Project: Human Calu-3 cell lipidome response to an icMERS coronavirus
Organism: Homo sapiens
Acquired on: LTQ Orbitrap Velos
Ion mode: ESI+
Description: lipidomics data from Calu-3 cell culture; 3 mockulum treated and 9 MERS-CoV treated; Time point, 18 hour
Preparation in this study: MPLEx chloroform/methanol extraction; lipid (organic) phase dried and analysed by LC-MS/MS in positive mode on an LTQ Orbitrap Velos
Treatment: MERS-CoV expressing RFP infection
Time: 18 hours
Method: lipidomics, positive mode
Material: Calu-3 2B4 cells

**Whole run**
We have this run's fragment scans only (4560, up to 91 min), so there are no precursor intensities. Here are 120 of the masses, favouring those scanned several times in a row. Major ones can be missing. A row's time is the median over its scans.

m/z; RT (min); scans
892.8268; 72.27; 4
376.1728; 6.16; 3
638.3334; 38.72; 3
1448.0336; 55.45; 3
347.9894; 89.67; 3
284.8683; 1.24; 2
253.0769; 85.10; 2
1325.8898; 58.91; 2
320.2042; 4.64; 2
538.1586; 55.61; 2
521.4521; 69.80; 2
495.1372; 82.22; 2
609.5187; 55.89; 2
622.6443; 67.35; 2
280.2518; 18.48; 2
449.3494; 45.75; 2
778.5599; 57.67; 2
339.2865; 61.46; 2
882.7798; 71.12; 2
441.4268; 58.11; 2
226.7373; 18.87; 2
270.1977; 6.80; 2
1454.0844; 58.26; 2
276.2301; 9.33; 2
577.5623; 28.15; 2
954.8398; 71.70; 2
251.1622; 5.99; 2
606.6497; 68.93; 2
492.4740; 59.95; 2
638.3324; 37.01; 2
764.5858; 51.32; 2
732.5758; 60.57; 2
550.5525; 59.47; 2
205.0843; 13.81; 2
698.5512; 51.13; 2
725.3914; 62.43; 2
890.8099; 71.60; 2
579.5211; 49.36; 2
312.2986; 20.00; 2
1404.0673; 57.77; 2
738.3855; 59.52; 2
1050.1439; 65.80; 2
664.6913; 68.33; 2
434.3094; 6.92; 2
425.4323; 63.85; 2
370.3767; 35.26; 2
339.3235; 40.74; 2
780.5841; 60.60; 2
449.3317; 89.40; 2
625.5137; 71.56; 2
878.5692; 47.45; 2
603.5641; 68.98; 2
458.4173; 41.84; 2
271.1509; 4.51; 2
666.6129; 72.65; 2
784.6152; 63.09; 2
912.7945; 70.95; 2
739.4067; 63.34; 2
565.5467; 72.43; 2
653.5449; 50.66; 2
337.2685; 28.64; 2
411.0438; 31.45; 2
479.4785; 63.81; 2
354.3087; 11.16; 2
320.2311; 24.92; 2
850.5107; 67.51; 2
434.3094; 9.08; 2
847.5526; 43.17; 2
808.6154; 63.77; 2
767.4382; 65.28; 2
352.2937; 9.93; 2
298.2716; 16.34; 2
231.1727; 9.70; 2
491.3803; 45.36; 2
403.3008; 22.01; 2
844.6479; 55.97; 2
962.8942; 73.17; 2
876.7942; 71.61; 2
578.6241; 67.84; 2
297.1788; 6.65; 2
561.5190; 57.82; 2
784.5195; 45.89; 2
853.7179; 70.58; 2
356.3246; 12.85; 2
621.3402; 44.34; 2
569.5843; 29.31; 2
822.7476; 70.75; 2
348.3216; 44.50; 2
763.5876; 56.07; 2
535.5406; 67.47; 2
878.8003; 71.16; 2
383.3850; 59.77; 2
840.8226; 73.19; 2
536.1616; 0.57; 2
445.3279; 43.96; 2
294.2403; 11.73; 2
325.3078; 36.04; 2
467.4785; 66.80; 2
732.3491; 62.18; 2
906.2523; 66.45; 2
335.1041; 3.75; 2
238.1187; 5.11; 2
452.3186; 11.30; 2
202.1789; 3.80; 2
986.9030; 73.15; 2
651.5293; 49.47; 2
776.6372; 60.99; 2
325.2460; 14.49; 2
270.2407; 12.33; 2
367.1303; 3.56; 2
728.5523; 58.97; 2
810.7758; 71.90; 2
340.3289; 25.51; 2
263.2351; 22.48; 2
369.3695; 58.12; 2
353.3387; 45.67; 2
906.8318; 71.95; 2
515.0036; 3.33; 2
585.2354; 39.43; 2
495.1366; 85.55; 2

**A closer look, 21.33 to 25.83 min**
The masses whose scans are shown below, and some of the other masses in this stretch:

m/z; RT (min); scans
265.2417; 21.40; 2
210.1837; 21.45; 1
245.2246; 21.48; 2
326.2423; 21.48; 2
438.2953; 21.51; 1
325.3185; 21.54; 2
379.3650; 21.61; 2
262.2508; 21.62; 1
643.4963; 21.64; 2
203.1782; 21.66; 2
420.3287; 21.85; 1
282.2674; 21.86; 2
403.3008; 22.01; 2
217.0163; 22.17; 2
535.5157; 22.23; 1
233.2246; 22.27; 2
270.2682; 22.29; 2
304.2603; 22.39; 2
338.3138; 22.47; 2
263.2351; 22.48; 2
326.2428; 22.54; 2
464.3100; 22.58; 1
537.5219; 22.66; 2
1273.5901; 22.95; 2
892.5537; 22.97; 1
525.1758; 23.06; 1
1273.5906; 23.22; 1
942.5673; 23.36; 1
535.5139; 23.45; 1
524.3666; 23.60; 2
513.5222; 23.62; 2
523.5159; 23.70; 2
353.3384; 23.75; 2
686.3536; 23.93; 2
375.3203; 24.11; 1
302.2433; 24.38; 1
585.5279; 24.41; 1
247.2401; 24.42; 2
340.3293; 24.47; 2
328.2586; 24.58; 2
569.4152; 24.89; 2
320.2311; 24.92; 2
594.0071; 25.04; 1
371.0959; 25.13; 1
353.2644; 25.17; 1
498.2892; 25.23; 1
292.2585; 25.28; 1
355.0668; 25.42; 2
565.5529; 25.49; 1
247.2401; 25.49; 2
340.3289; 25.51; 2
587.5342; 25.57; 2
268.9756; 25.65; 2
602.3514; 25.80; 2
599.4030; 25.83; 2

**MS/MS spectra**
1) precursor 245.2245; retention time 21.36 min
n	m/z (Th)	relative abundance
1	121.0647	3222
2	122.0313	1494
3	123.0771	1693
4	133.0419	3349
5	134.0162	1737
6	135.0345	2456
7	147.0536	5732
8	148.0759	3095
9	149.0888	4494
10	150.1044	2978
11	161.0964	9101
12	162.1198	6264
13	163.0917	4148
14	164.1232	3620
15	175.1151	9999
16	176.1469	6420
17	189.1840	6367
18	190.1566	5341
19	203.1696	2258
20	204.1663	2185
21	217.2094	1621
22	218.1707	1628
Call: Ion formula probably C18H29+. This ion alone may not settle the call. Much of the strong signal is not assigned to this ion.

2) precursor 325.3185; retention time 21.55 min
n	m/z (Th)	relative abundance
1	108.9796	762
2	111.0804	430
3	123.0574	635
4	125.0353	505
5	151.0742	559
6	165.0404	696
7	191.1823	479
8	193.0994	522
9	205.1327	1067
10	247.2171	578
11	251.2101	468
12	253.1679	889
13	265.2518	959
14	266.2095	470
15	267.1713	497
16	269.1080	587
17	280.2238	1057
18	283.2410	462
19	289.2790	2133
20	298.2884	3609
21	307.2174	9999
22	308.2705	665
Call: Ion formula probably C20H41N2O+. This scan alone may not settle the call. Much of the strong signal is not assigned to this ion.

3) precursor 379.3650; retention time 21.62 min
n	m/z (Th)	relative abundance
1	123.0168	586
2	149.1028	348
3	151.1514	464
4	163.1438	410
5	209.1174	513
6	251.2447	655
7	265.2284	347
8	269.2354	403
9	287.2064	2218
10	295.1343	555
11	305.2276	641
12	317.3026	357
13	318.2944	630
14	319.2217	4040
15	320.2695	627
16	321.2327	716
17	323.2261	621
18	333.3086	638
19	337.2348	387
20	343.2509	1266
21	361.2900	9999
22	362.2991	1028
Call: Ion formula probably C24H47N2O+. This scan alone may not settle the call. Much of the strong signal is not assigned to this ion.

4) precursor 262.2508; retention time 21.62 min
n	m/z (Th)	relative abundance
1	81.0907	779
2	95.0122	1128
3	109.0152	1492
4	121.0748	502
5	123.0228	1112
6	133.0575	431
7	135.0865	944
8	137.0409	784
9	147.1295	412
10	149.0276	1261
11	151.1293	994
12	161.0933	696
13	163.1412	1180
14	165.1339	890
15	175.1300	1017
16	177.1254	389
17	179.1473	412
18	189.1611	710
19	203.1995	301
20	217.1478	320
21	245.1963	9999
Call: Composition C18H32N+; not identified further. This scan alone may not settle the call. Much of the strong signal is not assigned to this ion.

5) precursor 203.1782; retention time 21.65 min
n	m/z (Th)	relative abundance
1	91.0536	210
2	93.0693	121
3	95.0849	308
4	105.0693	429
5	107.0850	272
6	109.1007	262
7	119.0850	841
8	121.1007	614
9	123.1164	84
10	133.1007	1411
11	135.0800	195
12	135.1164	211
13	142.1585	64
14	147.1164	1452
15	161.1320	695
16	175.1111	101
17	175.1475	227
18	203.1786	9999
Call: Composition C15H23+; not identified further. (p = 1.00).
Peak assignments:
- 203.1786: C15H23+ precursor
- 175.1475: C13H19+ loss of C2H4
- 161.1320: C12H17+ loss of C3H6
- 147.1164: C11H15+ loss of C4H8
- 135.1164: C10H15+ loss of C5H8
- 133.1007: C10H13+ loss of C5H10
- 123.1164: C9H15+ loss of C6H8
- 121.1007: C9H13+ loss of C6H10
- 119.0850: C9H11+ loss of C6H12
- 109.1007: C8H13+ loss of C7H10
- 107.0850: C8H11+ loss of C7H12
- 105.0693: C8H9+ loss of C7H14
- 95.0849: C7H11+
- 93.0693: C7H9+
- 91.0536: C7H7+

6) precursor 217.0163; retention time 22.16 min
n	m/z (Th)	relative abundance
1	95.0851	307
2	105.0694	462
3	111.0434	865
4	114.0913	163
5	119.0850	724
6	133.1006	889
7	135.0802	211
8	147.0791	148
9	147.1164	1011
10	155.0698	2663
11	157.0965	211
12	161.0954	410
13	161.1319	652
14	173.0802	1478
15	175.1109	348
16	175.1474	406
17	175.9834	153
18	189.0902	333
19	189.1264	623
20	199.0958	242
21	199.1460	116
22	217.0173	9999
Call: Low-mass fragments fit 111.0434 C6H7O2+.

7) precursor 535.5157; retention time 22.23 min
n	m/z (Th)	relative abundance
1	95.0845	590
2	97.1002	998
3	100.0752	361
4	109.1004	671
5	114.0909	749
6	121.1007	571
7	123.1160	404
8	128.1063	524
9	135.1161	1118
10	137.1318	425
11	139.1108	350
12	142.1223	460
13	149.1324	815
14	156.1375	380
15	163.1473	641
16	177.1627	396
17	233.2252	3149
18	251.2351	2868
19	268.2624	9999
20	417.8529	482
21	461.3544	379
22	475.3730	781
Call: Composition C34H67N2O2+; not identified further. (p = 0.94).
Peak assignments:
- 268.2624: C17H34NO+
- 251.2351: C17H31O+
- 233.2252: C17H29+
- 163.1473: C12H19+
- 149.1324: C11H17+
- 142.1223: C8H16NO+
- 137.1318: C10H17+
- 135.1161: C10H15+
- 128.1063: C7H14NO+
- 123.1160: C9H15+
- 121.1007: C9H13+
- 114.0909: C6H12NO+
- 109.1004: C8H13+
- 97.1002: C7H13+
- 95.0845: C7H11+

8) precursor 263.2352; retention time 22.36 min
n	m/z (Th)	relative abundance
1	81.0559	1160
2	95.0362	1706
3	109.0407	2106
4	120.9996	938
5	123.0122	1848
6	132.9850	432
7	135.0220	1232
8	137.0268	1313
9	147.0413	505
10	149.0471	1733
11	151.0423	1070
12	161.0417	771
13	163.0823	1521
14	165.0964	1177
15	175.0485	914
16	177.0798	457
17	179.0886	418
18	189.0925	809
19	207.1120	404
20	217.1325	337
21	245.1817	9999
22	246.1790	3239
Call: Composition C18H31O+; not identified further. This scan alone may not settle the call. Much of the strong signal is not assigned to this ion.

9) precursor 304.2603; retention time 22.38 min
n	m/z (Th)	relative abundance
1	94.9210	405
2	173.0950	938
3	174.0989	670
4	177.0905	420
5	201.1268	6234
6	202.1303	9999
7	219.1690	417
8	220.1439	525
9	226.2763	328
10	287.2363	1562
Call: Ion formula probably C20H34NO+. This scan alone may not settle the call.

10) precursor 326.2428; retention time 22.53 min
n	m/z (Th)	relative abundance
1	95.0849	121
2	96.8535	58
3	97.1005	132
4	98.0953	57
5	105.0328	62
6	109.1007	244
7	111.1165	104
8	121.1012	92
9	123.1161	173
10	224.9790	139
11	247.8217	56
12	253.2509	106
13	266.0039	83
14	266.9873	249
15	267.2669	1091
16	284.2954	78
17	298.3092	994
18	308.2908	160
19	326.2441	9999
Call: Low-mass fragments fit 123.1161 C9H15+, 121.1012 C9H13+, 111.1165 C8H15+, 109.1007 C8H13+, 97.1005 C7H13+, 95.0849 C7H11+.

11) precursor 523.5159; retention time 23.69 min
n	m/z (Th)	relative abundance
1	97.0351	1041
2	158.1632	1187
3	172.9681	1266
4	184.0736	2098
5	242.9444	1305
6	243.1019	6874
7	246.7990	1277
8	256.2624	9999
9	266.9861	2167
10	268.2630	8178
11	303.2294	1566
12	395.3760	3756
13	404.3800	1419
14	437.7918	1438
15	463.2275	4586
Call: Tentatively N-[(hexadecanoylamino)methyl]hexadecanamide, CCCCCCCCCCCCCCCC(=O)NCNC(=O)CCCCCCCCCCCCCCC or a related isomer (C33H66N2O2, [M+H]+).

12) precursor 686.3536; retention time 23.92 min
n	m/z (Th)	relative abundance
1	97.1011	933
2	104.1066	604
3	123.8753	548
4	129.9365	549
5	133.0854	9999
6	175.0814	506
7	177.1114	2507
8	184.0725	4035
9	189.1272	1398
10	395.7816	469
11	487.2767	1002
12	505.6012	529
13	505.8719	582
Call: Low-mass fragments fit 133.0854 C6H13O3+, 104.1066 C5H14NO+, 97.1011 C7H13+.

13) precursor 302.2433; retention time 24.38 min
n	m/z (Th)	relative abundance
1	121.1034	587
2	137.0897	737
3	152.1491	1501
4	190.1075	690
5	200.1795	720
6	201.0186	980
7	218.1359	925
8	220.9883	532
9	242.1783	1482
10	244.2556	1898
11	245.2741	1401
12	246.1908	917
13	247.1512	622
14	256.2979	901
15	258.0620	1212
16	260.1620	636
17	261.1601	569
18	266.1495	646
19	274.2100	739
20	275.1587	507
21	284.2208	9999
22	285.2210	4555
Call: Composition C18H33NNaO+; not identified further. This ion alone may not settle the call. Much of the strong signal is not assigned to this ion.

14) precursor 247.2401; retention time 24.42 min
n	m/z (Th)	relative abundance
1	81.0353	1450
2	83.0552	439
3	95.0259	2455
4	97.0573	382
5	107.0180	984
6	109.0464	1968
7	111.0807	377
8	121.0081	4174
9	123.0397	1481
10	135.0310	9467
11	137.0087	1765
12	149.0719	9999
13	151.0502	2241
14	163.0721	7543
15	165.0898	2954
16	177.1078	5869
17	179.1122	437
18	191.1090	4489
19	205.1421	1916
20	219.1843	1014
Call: Composition C18H31+; not identified further. This scan alone may not settle the call. Much of the strong signal is not assigned to this ion.

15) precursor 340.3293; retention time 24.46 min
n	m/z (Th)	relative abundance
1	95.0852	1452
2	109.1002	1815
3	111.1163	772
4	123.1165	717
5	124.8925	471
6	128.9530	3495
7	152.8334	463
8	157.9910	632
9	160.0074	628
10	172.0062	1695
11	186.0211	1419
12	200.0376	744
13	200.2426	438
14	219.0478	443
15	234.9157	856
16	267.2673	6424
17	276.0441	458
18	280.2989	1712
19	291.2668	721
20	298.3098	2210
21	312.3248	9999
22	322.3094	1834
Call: Low-mass fragments fit 123.1165 C9H15+, 111.1163 C8H15+, 109.1002 C8H13+, 95.0852 C7H11+.

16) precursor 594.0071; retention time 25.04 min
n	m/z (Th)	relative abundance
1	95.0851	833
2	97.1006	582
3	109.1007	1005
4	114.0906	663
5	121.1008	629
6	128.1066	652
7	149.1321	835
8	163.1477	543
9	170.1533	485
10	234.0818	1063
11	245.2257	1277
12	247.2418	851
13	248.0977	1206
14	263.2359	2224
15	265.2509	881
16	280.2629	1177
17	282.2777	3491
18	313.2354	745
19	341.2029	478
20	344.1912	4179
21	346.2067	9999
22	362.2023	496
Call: Low-mass fragments fit 163.1477 C12H19+, 149.1321 C11H17+, 128.1066 C7H14NO+, 121.1008 C9H13+, 114.0906 C6H12NO+, 109.1007 C8H13+, 97.1006 C7H13+, 95.0851 C7H11+.

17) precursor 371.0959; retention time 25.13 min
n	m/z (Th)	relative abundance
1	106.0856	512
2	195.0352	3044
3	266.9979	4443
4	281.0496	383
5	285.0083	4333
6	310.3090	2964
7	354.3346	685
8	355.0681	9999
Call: Reads as siloxane background ion. (p = 0.95)

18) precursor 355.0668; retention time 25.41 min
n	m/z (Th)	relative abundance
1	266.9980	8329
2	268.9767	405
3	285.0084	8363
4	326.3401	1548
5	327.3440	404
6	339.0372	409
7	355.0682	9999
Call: Reads as siloxane background ion. (p = 0.95)

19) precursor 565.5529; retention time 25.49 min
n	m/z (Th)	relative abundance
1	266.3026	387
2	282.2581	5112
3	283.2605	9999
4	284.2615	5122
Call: Ion formula probably C36H71N2O2+. The selected precursor is its M+2 isotope peak.

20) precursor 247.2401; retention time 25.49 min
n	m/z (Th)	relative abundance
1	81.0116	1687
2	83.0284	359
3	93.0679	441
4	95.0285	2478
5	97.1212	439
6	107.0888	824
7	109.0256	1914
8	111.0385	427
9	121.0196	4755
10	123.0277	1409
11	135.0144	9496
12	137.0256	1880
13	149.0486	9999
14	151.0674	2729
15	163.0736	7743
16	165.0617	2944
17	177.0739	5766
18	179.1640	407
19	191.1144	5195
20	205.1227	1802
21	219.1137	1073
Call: Composition C18H31+; not identified further. This scan alone may not settle the call. Much of the strong signal is not assigned to this ion.

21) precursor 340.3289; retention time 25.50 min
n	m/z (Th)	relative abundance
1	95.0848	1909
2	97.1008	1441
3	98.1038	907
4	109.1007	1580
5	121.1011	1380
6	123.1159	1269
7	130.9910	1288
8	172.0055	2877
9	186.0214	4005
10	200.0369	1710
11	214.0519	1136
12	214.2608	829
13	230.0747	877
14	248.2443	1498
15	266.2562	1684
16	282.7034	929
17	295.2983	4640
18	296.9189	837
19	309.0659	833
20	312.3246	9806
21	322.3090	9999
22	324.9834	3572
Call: Low-mass fragments fit 123.1159 C9H15+, 121.1011 C9H13+, 109.1007 C8H13+, 97.1008 C7H13+, 95.0848 C7H11+.

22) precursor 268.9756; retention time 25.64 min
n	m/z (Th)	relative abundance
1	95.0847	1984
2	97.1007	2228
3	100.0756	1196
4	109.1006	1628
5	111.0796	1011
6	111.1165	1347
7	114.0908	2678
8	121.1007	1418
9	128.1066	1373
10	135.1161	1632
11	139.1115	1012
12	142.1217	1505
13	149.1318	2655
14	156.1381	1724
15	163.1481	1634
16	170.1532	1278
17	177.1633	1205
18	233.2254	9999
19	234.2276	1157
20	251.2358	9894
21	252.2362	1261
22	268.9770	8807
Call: No confident match or formula.

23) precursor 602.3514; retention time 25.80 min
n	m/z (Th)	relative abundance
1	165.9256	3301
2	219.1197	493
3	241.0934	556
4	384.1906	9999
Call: [M+Na]+ of C34H49N3O5, probably Cn1c(=O)n(Cc2cc(C(C)(C)C)c(O)c(C(C)(C)C)c2)c(=O)n(Cc2cc(C(C)(C)C)c(O)c(C(C)(C)C)c2)c1=O. (p = 0.73). Likely class: Benzene and substituted derivatives. This scan alone may not settle the call.
Peak assignments:
- 241.0934: C12H14N2NaO2+
Ranked candidates for C34H49N3O5 [M+Na]+:
- Cn1c(=O)n(Cc2cc(C(C)(C)C)c(O)c(C(C)(C)C)c2)c(=O)n(Cc2cc(C(C)(C)C)c(O)c(C(C)(C)C)c2)c1=O: 0.73
- not listed: 0.27

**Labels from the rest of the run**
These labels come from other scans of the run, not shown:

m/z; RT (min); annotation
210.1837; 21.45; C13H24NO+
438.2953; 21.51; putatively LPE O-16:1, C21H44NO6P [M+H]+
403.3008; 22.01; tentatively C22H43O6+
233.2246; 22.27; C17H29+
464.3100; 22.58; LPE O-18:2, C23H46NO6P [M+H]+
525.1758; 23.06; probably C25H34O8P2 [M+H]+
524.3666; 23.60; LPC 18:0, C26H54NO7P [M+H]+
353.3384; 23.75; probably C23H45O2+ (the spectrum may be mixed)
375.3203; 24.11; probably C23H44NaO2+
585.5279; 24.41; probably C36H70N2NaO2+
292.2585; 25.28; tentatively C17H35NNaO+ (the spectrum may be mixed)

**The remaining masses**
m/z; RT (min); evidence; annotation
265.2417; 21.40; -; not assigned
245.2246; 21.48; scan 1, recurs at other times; tentatively C18H29+ (the spectrum may be mixed) (perhaps background, or a peak's tail)
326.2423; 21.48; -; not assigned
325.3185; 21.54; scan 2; tentatively C20H41N2O+ (the spectrum may be mixed)
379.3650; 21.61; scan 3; tentatively C24H47N2O+ (the spectrum may be mixed)
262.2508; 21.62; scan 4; probably C18H32N+ (the spectrum may be mixed)
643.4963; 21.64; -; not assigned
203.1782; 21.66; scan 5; C15H23+
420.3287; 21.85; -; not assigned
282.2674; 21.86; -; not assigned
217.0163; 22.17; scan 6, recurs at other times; not assigned (perhaps background, or a peak's tail)
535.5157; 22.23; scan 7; C34H67N2O2+
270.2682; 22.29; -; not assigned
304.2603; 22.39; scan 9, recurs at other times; tentatively C20H34NO+ (perhaps background, or a peak's tail)
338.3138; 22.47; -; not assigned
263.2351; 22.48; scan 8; probably C18H31O+ (the spectrum may be mixed)
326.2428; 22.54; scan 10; not assigned
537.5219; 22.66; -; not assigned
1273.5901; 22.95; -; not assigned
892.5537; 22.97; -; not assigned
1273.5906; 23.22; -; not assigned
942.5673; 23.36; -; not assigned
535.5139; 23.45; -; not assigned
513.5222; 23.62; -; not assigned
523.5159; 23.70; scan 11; tentatively N-[(hexadecanoylamino)methyl]hexadecanamide or an isomer, C33H66N2O2 [M+H]+, usually a lab contaminant
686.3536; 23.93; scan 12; not assigned
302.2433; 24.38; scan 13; probably C18H33NNaO+ (the spectrum may be mixed)
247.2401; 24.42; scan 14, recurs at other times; probably C18H31+ (the spectrum may be mixed) (perhaps background, or a peak's tail)
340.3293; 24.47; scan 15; not assigned
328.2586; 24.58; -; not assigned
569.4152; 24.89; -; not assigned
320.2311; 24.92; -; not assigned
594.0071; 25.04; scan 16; not assigned
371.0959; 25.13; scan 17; probably a siloxane background ion
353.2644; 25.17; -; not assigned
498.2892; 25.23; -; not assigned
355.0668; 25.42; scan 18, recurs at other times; probably a siloxane background ion (perhaps background, or a peak's tail)
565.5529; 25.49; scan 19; perhaps an isotope peak of C36H71N2O2+
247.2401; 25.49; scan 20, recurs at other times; probably C18H31+ (the spectrum may be mixed) (perhaps background, or a peak's tail)
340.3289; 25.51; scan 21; not assigned
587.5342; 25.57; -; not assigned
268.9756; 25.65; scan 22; not assigned
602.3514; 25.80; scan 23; likely Cn1c(=O)n(Cc2cc(C(C)(C)C)c(O)c(C(C)(C)C)c2)c(=O)n(Cc2cc(C(C)(C)C)c(O)c(C(C)(C)C)c2)c1=O, C34H49N3O5 [M+Na]+, usually a lab contaminant
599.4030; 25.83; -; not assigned